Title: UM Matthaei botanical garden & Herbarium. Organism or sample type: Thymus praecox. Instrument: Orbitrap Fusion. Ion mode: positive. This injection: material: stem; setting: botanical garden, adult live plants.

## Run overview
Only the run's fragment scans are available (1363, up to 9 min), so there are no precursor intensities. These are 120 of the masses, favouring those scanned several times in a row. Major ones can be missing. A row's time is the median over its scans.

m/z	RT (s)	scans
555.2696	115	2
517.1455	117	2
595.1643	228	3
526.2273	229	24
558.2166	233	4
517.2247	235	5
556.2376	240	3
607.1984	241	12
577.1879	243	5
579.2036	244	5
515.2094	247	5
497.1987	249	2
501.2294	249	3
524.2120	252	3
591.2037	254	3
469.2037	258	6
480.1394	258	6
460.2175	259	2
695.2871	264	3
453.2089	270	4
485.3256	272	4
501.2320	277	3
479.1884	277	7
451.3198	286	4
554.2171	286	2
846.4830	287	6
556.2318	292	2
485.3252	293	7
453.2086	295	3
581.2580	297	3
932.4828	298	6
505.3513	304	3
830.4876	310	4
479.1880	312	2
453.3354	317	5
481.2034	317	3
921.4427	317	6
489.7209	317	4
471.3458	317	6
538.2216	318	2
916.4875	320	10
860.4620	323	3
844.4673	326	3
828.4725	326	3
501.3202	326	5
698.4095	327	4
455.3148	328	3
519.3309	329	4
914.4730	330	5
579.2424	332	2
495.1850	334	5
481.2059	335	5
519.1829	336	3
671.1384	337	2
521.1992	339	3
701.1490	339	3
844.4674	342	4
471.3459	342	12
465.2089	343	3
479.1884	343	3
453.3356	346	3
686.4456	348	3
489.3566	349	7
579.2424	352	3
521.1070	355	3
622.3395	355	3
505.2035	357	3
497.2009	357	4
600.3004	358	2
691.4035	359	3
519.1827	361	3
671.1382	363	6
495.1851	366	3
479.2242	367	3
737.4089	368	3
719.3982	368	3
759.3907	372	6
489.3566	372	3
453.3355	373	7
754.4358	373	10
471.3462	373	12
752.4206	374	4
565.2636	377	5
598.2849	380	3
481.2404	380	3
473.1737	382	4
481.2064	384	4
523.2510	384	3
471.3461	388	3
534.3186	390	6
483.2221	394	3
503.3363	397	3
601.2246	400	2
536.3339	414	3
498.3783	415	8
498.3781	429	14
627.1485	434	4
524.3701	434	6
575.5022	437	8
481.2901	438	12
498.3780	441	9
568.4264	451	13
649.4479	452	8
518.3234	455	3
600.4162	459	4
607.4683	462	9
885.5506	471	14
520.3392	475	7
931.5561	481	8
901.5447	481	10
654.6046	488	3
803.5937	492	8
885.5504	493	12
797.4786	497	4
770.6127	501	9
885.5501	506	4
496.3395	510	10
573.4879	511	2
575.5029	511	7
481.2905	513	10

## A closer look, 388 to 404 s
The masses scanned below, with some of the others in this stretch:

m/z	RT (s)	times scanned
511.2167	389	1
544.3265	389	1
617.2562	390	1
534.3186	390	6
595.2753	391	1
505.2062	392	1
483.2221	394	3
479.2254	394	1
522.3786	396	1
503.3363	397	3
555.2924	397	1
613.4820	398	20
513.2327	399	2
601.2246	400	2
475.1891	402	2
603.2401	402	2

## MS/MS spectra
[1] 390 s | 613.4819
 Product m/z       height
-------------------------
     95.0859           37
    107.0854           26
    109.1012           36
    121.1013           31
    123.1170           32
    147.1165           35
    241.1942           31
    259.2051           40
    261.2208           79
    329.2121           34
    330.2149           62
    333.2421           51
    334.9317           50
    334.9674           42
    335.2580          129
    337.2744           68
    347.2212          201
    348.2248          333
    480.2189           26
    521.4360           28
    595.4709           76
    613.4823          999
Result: Tentative composition C39H65O5+.
Annotated peaks:
  95.0859 = C7H11+
  107.0854 = C8H11+
  109.1012 = C8H13+
  121.1013 = C9H13+
  123.1170 = C9H15+
  147.1165 = C11H15+
  241.1942 = C18H25+
  259.2051 = C18H27O+
  261.2208 = C18H29O+
  329.2121 = C21H29O3+
  333.2421 = C21H33O3+
  335.2580 = C21H35O3+
  337.2744 = C21H37O3+
  347.2212 = C21H31O4+
  521.4360 = C36H57O2+ (loss of C3H8O3)
  595.4709 = C39H63O4+ (loss of H2O)
  613.4823 = C39H65O5+ (precursor)

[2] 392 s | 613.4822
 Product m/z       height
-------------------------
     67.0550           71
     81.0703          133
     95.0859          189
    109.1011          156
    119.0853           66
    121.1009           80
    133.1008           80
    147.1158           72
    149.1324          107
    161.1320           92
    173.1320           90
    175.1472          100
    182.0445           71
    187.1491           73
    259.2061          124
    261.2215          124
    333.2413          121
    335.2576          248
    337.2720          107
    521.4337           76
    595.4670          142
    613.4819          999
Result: Likely formula C39H64O5 ([M+H]+, ion C39H65O5+). Class: Glycerolipids.
Annotated peaks:
  67.0550 = C5H7+
  81.0703 = C6H9+
  95.0859 = C7H11+
  109.1011 = C8H13+
  119.0853 = C9H11+
  121.1009 = C9H13+
  133.1008 = C10H13+
  147.1158 = C11H15+
  149.1324 = C11H17+
  161.1320 = C12H17+
  173.1320 = C13H17+
  175.1472 = C13H19+
  259.2061 = C18H27O+
  261.2215 = C18H29O+
  333.2413 = C21H33O3+
  335.2576 = C21H35O3+
  337.2720 = C21H37O3+
  521.4337 = C36H57O2+ (loss of C3H8O3)
  613.4819 = C39H65O5+ (precursor)

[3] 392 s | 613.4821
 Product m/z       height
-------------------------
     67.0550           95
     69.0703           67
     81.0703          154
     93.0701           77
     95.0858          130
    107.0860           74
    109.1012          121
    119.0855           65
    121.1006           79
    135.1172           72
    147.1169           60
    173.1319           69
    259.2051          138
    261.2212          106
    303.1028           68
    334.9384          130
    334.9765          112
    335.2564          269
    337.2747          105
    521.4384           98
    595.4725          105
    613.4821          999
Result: Likely formula C39H64O5 ([M+H]+, ion C39H65O5+).
Annotated peaks:
  67.0550 = C5H7+
  69.0703 = C5H9+
  81.0703 = C6H9+
  93.0701 = C7H9+
  95.0858 = C7H11+
  107.0860 = C8H11+
  109.1012 = C8H13+
  119.0855 = C9H11+
  121.1006 = C9H13+
  135.1172 = C10H15+
  147.1169 = C11H15+
  173.1319 = C13H17+
  259.2051 = C18H27O+
  261.2212 = C18H29O+
  335.2564 = C21H35O3+
  337.2747 = C21H37O3+
  595.4725 = C39H63O4+ (loss of H2O)
  613.4821 = C39H65O5+ (precursor)

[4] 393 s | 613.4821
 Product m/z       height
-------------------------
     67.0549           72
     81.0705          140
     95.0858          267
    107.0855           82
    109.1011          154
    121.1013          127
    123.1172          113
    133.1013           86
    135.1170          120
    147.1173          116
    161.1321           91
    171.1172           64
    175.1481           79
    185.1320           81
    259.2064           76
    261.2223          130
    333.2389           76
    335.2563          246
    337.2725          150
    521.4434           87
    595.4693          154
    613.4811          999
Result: Likely formula C39H64O5 ([M+H]+, ion C39H65O5+). Class: Glycerolipids.
Annotated peaks:
  67.0549 = C5H7+
  81.0705 = C6H9+
  95.0858 = C7H11+
  107.0855 = C8H11+
  109.1011 = C8H13+
  121.1013 = C9H13+
  123.1172 = C9H15+
  133.1013 = C10H13+
  135.1170 = C10H15+
  147.1173 = C11H15+
  161.1321 = C12H17+
  171.1172 = C13H15+
  175.1481 = C13H19+
  185.1320 = C14H17+
  259.2064 = C18H27O+
  261.2223 = C18H29O+
  335.2563 = C21H35O3+
  337.2725 = C21H37O3+
  595.4693 = C39H63O4+ (loss of H2O)
  613.4811 = C39H65O5+ (precursor)

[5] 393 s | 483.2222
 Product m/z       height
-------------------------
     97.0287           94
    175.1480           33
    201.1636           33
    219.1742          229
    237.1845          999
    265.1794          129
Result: Tentative composition C24H35O10+. Class: Prenol lipids.
Annotated peaks:
  97.0287 = C5H5O2+
  219.1742 = C15H23O+
  237.1845 = C15H25O2+
  265.1794 = C16H25O3+

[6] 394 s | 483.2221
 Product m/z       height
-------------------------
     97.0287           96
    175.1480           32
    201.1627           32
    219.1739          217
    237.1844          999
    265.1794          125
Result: Tentative composition C24H35O10+. Class: Prenol lipids.
Annotated peaks:
  97.0287 = C5H5O2+
  219.1739 = C15H23O+
  237.1844 = C15H25O2+
  265.1794 = C16H25O3+

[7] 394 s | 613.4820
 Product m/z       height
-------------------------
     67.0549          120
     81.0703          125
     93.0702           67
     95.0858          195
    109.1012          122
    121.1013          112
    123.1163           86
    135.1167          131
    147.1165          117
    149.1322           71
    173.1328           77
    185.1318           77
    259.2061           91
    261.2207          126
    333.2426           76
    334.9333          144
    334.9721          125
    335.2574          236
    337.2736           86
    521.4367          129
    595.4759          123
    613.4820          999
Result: Tentative composition C39H65O5+.
Annotated peaks:
  67.0549 = C5H7+
  81.0703 = C6H9+
  93.0702 = C7H9+
  95.0858 = C7H11+
  109.1012 = C8H13+
  121.1013 = C9H13+
  123.1163 = C9H15+
  135.1167 = C10H15+
  147.1165 = C11H15+
  149.1322 = C11H17+
  173.1328 = C13H17+
  185.1318 = C14H17+
  259.2061 = C18H27O+
  261.2207 = C18H29O+
  333.2426 = C21H33O3+
  335.2574 = C21H35O3+
  337.2736 = C21H37O3+
  521.4367 = C36H57O2+ (loss of C3H8O3)
  613.4820 = C39H65O5+ (precursor)

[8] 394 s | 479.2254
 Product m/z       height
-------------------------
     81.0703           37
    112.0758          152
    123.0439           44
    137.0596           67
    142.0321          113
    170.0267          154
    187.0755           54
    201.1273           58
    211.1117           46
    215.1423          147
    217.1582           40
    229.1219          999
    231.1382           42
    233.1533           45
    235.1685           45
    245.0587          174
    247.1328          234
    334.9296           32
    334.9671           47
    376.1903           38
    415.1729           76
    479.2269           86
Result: Tentative composition C23H36NaO9+. Another ion of the same compound would help confirm this.
Annotated peaks:
  123.0439 = C7H7O2+
  137.0596 = C8H9O2+
  187.0755 = C12H11O2+
  201.1273 = C14H17O+
  211.1117 = C15H15O+
  215.1423 = C15H19O+
  229.1219 = C15H17O2+
  231.1382 = C15H19O2+
  233.1533 = C15H21O2+
  235.1685 = C15H23O2+
  245.0587 = C17H9O2+
  247.1328 = C15H19O3+
  479.2269 = C23H36NaO9+ (precursor)

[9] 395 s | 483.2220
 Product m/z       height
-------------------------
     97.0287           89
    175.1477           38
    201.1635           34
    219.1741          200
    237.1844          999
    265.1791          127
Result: Tentative composition C24H35O10+. Class: Prenol lipids.
Annotated peaks:
  97.0287 = C5H5O2+
  219.1741 = C15H23O+
  237.1844 = C15H25O2+
  265.1791 = C16H25O3+

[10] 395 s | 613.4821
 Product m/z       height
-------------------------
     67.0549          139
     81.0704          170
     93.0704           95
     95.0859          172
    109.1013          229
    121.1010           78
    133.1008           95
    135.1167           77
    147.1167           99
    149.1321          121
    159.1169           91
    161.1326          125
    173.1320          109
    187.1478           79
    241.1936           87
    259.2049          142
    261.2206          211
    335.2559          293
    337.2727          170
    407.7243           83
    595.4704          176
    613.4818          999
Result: Ion formula C39H65O5+; adduct and structure open.
Annotated peaks:
  67.0549 = C5H7+
  81.0704 = C6H9+
  93.0704 = C7H9+
  95.0859 = C7H11+
  109.1013 = C8H13+
  121.1010 = C9H13+
  133.1008 = C10H13+
  135.1167 = C10H15+
  147.1167 = C11H15+
  149.1321 = C11H17+
  159.1169 = C12H15+
  161.1326 = C12H17+
  173.1320 = C13H17+
  187.1478 = C14H19+
  241.1936 = C18H25+
  259.2049 = C18H27O+
  261.2206 = C18H29O+
  335.2559 = C21H35O3+
  337.2727 = C21H37O3+
  595.4704 = C39H63O4+ (loss of H2O)
  613.4818 = C39H65O5+ (precursor)

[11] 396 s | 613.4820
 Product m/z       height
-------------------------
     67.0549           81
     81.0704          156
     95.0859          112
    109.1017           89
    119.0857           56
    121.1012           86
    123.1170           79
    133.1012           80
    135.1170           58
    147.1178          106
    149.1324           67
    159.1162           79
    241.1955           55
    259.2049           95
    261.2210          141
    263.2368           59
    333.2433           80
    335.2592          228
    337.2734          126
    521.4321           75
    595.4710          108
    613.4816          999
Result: Ion formula C39H65O5+; adduct and structure open. Class: Glycerolipids.
Annotated peaks:
  67.0549 = C5H7+
  81.0704 = C6H9+
  95.0859 = C7H11+
  109.1017 = C8H13+
  119.0857 = C9H11+
  121.1012 = C9H13+
  123.1170 = C9H15+
  133.1012 = C10H13+
  135.1170 = C10H15+
  149.1324 = C11H17+
  159.1162 = C12H15+
  241.1955 = C18H25+
  259.2049 = C18H27O+
  261.2210 = C18H29O+
  263.2368 = C18H31O+
  333.2433 = C21H33O3+
  335.2592 = C21H35O3+
  337.2734 = C21H37O3+
  521.4321 = C36H57O2+ (loss of C3H8O3)
  595.4710 = C39H63O4+ (loss of H2O)
  613.4816 = C39H65O5+ (precursor)

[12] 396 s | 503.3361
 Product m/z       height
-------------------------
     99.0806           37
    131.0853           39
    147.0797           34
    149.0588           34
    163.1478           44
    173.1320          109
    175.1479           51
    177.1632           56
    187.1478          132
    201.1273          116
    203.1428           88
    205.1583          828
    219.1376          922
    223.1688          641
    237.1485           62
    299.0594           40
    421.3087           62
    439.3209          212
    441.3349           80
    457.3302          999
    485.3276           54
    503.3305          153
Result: Ion formula C30H47O6+; adduct and structure open.
Annotated peaks:
  163.1478 = C12H19+
  173.1320 = C13H17+
  175.1479 = C13H19+
  177.1632 = C13H21+
  187.1478 = C14H19+
  201.1273 = C14H17O+
  203.1428 = C14H19O+
  205.1583 = C14H21O+
  219.1376 = C14H19O2+
  223.1688 = C14H23O2+
  237.1485 = C14H21O3+
  421.3087 = C29H41O2+
  439.3209 = C29H43O3+ (loss of CH2O2 + H2O)
  441.3349 = C29H45O3+ (loss of CH2O3)
  457.3302 = C29H45O4+ (loss of CH2O2)
  485.3276 = C30H45O5+ (loss of H2O)
  503.3305 = C30H47O6+ (precursor)

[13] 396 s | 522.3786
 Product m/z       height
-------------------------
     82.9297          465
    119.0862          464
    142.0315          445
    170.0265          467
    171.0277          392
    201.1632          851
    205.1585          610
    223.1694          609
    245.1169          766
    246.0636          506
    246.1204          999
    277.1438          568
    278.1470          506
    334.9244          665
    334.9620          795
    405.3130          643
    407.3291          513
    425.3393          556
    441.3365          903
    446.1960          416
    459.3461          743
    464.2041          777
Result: Tentative composition C30H52NO6+.
Annotated peaks:
  119.0862 = C9H11+
  171.0277 = C7H7O5+
  201.1632 = C15H21+
  205.1585 = C14H21O+
  223.1694 = C14H23O2+
  245.1169 = C15H17O3+
  277.1438 = C16H21O4+
  405.3130 = C29H41O+
  407.3291 = C29H43O+
  425.3393 = C29H45O2+
  441.3365 = C29H45O3+
  459.3461 = C29H47O4+ (loss of CH5NO2)

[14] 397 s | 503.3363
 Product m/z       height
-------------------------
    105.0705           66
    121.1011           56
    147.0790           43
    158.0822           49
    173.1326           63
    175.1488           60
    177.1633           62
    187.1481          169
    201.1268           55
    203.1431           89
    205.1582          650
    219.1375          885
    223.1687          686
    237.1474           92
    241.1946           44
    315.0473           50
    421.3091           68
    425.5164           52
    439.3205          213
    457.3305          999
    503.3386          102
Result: Ion formula C30H47O6+; adduct and structure open.
Annotated peaks:
  105.0705 = C8H9+
  121.1011 = C9H13+
  173.1326 = C13H17+
  175.1488 = C13H19+
  177.1633 = C13H21+
  187.1481 = C14H19+
  201.1268 = C14H17O+
  203.1431 = C14H19O+
  205.1582 = C14H21O+
  219.1375 = C14H19O2+
  223.1687 = C14H23O2+
  237.1474 = C14H21O3+
  241.1946 = C18H25+
  421.3091 = C29H41O2+
  439.3205 = C29H43O3+ (loss of CH2O2 + H2O)
  457.3305 = C29H45O4+ (loss of CH2O2)
  503.3386 = C30H47O6+ (precursor)

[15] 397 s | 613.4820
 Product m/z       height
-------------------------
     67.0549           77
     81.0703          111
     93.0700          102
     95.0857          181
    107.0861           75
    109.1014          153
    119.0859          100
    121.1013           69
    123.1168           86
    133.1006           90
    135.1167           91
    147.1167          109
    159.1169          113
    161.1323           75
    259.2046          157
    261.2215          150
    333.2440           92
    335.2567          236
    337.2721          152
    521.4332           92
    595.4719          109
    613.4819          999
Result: Ion formula C39H65O5+; adduct and structure open. Class: Glycerolipids.
Annotated peaks:
  67.0549 = C5H7+
  81.0703 = C6H9+
  93.0700 = C7H9+
  95.0857 = C7H11+
  107.0861 = C8H11+
  109.1014 = C8H13+
  119.0859 = C9H11+
  121.1013 = C9H13+
  123.1168 = C9H15+
  133.1006 = C10H13+
  135.1167 = C10H15+
  147.1167 = C11H15+
  159.1169 = C12H15+
  161.1323 = C12H17+
  259.2046 = C18H27O+
  261.2215 = C18H29O+
  335.2567 = C21H35O3+
  337.2721 = C21H37O3+
  521.4332 = C36H57O2+ (loss of C3H8O3)
  595.4719 = C39H63O4+ (loss of H2O)
  613.4819 = C39H65O5+ (precursor)

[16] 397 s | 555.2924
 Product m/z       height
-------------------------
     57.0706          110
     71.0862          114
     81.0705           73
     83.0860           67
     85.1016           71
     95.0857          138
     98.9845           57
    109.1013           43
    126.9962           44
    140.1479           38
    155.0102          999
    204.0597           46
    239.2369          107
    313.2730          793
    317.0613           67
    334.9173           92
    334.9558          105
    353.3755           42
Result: Likely the lipid LPI 16:0 (C25H49O12P, [M+H-H2O]+).
Annotated peaks:
  57.0706 = C4H9+
  71.0862 = C5H11+
  81.0705 = C6H9+
  83.0860 = C6H11+
  85.1016 = C6H13+
  95.0857 = C7H11+
  98.9845 = H4O4P+
  109.1013 = C8H13+
  155.0102 = C3H8O5P+
  239.2369 = C16H31O+
  313.2730 = C19H37O3+
  317.0613 = C9H18O10P+

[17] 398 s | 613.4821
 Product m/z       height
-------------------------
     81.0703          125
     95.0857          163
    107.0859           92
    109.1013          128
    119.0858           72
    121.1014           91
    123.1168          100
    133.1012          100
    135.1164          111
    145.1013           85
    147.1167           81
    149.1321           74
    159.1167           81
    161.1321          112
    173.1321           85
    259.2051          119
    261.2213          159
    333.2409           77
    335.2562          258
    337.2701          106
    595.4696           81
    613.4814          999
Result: Ion formula C39H65O5+; adduct and structure open. Class: Glycerolipids.
Annotated peaks:
  81.0703 = C6H9+
  95.0857 = C7H11+
  107.0859 = C8H11+
  109.1013 = C8H13+
  119.0858 = C9H11+
  121.1014 = C9H13+
  123.1168 = C9H15+
  133.1012 = C10H13+
  135.1164 = C10H15+
  145.1013 = C11H13+
  147.1167 = C11H15+
  149.1321 = C11H17+
  159.1167 = C12H15+
  161.1321 = C12H17+
  173.1321 = C13H17+
  259.2051 = C18H27O+
  261.2213 = C18H29O+
  333.2409 = C21H33O3+
  335.2562 = C21H35O3+
  595.4696 = C39H63O4+ (loss of H2O)
  613.4814 = C39H65O5+ (precursor)

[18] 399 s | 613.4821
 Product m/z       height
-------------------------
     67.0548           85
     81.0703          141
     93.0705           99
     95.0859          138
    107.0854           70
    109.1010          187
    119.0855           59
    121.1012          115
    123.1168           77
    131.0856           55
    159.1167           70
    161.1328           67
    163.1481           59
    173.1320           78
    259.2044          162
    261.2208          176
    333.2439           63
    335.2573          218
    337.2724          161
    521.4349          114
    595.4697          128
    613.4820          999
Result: Ion formula C39H65O5+; adduct and structure open. Class: Glycerolipids.
Annotated peaks:
  67.0548 = C5H7+
  81.0703 = C6H9+
  93.0705 = C7H9+
  95.0859 = C7H11+
  107.0854 = C8H11+
  109.1010 = C8H13+
  119.0855 = C9H11+
  121.1012 = C9H13+
  123.1168 = C9H15+
  131.0856 = C10H11+
  159.1167 = C12H15+
  161.1328 = C12H17+
  163.1481 = C12H19+
  173.1320 = C13H17+
  259.2044 = C18H27O+
  261.2208 = C18H29O+
  335.2573 = C21H35O3+
  337.2724 = C21H37O3+
  521.4349 = C36H57O2+ (loss of C3H8O3)
  595.4697 = C39H63O4+ (loss of H2O)
  613.4820 = C39H65O5+ (precursor)

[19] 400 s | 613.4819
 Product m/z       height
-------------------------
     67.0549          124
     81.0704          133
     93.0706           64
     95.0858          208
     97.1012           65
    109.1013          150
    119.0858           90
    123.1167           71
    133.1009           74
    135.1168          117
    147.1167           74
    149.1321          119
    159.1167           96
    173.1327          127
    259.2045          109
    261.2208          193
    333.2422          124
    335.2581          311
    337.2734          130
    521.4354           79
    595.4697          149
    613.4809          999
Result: Ion formula C39H65O5+; adduct and structure open. Class: Glycerolipids.
Annotated peaks:
  67.0549 = C5H7+
  81.0704 = C6H9+
  93.0706 = C7H9+
  95.0858 = C7H11+
  97.1012 = C7H13+
  109.1013 = C8H13+
  119.0858 = C9H11+
  123.1167 = C9H15+
  133.1009 = C10H13+
  135.1168 = C10H15+
  147.1167 = C11H15+
  149.1321 = C11H17+
  159.1167 = C12H15+
  173.1327 = C13H17+
  259.2045 = C18H27O+
  261.2208 = C18H29O+
  333.2422 = C21H33O3+
  335.2581 = C21H35O3+
  337.2734 = C21H37O3+
  521.4354 = C36H57O2+ (loss of C3H8O3)
  595.4697 = C39H63O4+ (loss of H2O)
  613.4809 = C39H65O5+ (precursor)

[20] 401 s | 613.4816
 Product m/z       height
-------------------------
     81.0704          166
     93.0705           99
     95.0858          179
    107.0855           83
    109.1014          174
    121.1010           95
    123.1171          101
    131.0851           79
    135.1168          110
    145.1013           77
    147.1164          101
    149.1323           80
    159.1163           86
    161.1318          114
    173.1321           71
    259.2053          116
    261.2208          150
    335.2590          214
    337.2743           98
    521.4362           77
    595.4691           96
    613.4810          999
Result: Ion formula C39H65O5+; adduct and structure open.
Annotated peaks:
  81.0704 = C6H9+
  93.0705 = C7H9+
  95.0858 = C7H11+
  107.0855 = C8H11+
  109.1014 = C8H13+
  121.1010 = C9H13+
  123.1171 = C9H15+
  131.0851 = C10H11+
  135.1168 = C10H15+
  145.1013 = C11H13+
  147.1164 = C11H15+
  149.1323 = C11H17+
  159.1163 = C12H15+
  161.1318 = C12H17+
  173.1321 = C13H17+
  259.2053 = C18H27O+
  261.2208 = C18H29O+
  335.2590 = C21H35O3+
  337.2743 = C21H37O3+
  521.4362 = C36H57O2+ (loss of C3H8O3)
  595.4691 = C39H63O4+ (loss of H2O)
  613.4810 = C39H65O5+ (precursor)

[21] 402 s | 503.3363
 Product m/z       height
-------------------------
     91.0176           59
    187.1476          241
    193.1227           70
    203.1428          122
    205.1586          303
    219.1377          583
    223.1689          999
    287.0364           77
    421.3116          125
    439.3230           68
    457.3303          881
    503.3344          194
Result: Ion formula C30H47O6+; adduct and structure open.
Annotated peaks:
  187.1476 = C14H19+
  193.1227 = C12H17O2+
  203.1428 = C14H19O+
  205.1586 = C14H21O+
  219.1377 = C14H19O2+
  223.1689 = C14H23O2+
  421.3116 = C29H41O2+
  457.3303 = C29H45O4+ (loss of CH2O2)
  503.3344 = C30H47O6+ (precursor)

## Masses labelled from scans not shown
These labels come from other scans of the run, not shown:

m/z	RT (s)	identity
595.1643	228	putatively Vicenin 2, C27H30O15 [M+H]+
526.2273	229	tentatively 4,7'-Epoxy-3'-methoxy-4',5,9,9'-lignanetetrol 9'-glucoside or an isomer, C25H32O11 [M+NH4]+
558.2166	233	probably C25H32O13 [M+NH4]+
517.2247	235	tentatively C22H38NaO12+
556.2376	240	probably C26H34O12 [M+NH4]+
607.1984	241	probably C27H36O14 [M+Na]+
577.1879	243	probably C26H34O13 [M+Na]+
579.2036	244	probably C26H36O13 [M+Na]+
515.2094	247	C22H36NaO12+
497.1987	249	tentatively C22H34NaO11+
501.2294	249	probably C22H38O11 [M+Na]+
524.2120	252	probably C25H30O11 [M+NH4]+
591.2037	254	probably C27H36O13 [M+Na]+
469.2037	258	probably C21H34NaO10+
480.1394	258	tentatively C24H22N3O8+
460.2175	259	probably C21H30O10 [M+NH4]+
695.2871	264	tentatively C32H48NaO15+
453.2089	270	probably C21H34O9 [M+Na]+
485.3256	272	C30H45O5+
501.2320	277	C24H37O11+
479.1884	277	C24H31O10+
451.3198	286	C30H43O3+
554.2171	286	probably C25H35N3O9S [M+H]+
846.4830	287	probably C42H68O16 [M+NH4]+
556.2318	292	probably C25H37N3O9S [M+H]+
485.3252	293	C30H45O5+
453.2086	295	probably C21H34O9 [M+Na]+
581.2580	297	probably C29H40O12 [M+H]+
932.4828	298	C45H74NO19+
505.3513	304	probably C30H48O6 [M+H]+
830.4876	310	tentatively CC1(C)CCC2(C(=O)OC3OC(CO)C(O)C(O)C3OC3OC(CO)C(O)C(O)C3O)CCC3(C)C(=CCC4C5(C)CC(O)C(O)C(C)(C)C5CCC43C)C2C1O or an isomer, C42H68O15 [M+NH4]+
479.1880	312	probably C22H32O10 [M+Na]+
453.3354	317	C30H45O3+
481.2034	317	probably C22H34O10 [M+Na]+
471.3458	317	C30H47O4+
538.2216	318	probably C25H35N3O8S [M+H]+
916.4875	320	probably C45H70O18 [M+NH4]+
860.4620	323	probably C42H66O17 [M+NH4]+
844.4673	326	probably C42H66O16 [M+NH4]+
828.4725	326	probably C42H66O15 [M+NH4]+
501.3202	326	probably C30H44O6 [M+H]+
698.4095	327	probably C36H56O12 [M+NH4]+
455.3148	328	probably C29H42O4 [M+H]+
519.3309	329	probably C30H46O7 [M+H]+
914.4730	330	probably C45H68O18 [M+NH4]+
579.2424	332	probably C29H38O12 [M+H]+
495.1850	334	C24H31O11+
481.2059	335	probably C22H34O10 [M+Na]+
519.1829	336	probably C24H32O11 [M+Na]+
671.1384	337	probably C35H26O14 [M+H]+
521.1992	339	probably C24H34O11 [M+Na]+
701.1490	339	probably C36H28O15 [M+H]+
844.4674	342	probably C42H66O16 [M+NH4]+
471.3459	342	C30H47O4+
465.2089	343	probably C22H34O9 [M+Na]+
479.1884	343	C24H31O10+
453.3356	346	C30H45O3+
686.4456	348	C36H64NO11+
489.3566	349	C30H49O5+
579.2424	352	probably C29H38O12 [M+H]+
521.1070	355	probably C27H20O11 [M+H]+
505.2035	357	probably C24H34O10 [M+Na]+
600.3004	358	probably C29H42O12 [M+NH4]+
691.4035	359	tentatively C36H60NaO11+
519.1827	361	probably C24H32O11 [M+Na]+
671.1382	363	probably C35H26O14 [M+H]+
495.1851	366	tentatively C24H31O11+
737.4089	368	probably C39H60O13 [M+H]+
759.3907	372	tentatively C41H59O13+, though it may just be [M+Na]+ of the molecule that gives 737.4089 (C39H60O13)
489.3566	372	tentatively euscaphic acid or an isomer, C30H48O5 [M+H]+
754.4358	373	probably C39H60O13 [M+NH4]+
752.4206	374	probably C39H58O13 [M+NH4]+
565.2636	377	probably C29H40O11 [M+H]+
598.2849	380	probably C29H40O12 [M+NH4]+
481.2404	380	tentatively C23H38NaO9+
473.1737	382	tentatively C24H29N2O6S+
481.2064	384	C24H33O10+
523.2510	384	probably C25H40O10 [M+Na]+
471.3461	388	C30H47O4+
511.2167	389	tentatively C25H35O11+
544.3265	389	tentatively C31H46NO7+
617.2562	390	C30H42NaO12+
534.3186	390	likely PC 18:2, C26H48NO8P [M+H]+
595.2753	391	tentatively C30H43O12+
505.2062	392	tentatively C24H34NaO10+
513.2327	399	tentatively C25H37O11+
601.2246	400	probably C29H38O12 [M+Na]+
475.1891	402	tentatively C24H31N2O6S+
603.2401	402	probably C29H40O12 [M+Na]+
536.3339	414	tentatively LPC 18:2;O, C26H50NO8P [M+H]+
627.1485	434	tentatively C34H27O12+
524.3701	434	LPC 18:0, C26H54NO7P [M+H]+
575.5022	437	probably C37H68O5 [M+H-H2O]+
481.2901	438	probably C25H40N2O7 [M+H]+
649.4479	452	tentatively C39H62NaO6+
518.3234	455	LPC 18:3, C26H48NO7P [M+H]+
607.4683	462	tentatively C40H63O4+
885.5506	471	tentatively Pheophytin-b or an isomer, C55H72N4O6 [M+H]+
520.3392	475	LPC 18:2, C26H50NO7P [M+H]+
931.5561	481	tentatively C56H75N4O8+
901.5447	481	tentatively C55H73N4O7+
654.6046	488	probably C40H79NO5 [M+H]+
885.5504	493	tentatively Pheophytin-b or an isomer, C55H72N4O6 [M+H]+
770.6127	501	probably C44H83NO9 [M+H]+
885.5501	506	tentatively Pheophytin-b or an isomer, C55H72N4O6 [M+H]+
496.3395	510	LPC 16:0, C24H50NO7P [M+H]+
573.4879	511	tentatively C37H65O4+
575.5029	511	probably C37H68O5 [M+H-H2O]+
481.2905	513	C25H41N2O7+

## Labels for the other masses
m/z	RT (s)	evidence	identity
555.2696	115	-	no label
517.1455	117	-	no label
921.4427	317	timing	probably [M+Na]+ of the molecule that gives 916.4875 (C45H70O18)
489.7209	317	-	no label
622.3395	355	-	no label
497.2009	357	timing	probably [M+H]+ of the molecule that gives 519.1827 (C24H32O11)
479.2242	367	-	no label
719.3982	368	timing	probably [M+H-H2O]+ of the molecule that gives 737.4089 (C39H60O13)
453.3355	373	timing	probably [M+H-2H2O]+ of the molecule that gives 489.3566 (tentatively euscaphic acid or an isomer)
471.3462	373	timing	probably [M+H-H2O]+ of the molecule that gives 489.3566 (tentatively euscaphic acid or an isomer)
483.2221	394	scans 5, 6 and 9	tentatively C24H35O10+
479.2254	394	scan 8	tentatively C23H36NaO9+
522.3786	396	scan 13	tentatively C30H52NO6+
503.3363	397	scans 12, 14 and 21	C30H47O6+
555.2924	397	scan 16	likely LPI 16:0, C25H49O12P [M+H-H2O]+
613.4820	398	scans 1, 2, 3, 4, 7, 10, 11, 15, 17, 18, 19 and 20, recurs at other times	probably C39H64O5 [M+H]+ (perhaps background, or a peak's tail)
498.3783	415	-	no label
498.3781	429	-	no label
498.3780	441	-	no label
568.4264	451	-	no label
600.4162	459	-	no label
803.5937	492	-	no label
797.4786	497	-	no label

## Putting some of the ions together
- At 320 s, 2 masses probably come from one molecule, C45H70O18: 916.4875 [M+NH4]+ and 921.4427 [M+Na]+.
- At 361 s, 2 masses probably come from one molecule, C24H32O11: 519.1827 [M+Na]+ and 497.2009 [M+H]+.
- At 368 s, 2 masses probably come from one molecule, C39H60O13: 737.4089 [M+H]+ and 719.3982 [M+H-H2O]+.
- At 372 s, 3 masses probably come from one molecule, tentatively euscaphic acid or an isomer (C30H48O5): 489.3566 [M+H]+, 471.3462 [M+H-H2O]+ and 453.3355 [M+H-2H2O]+.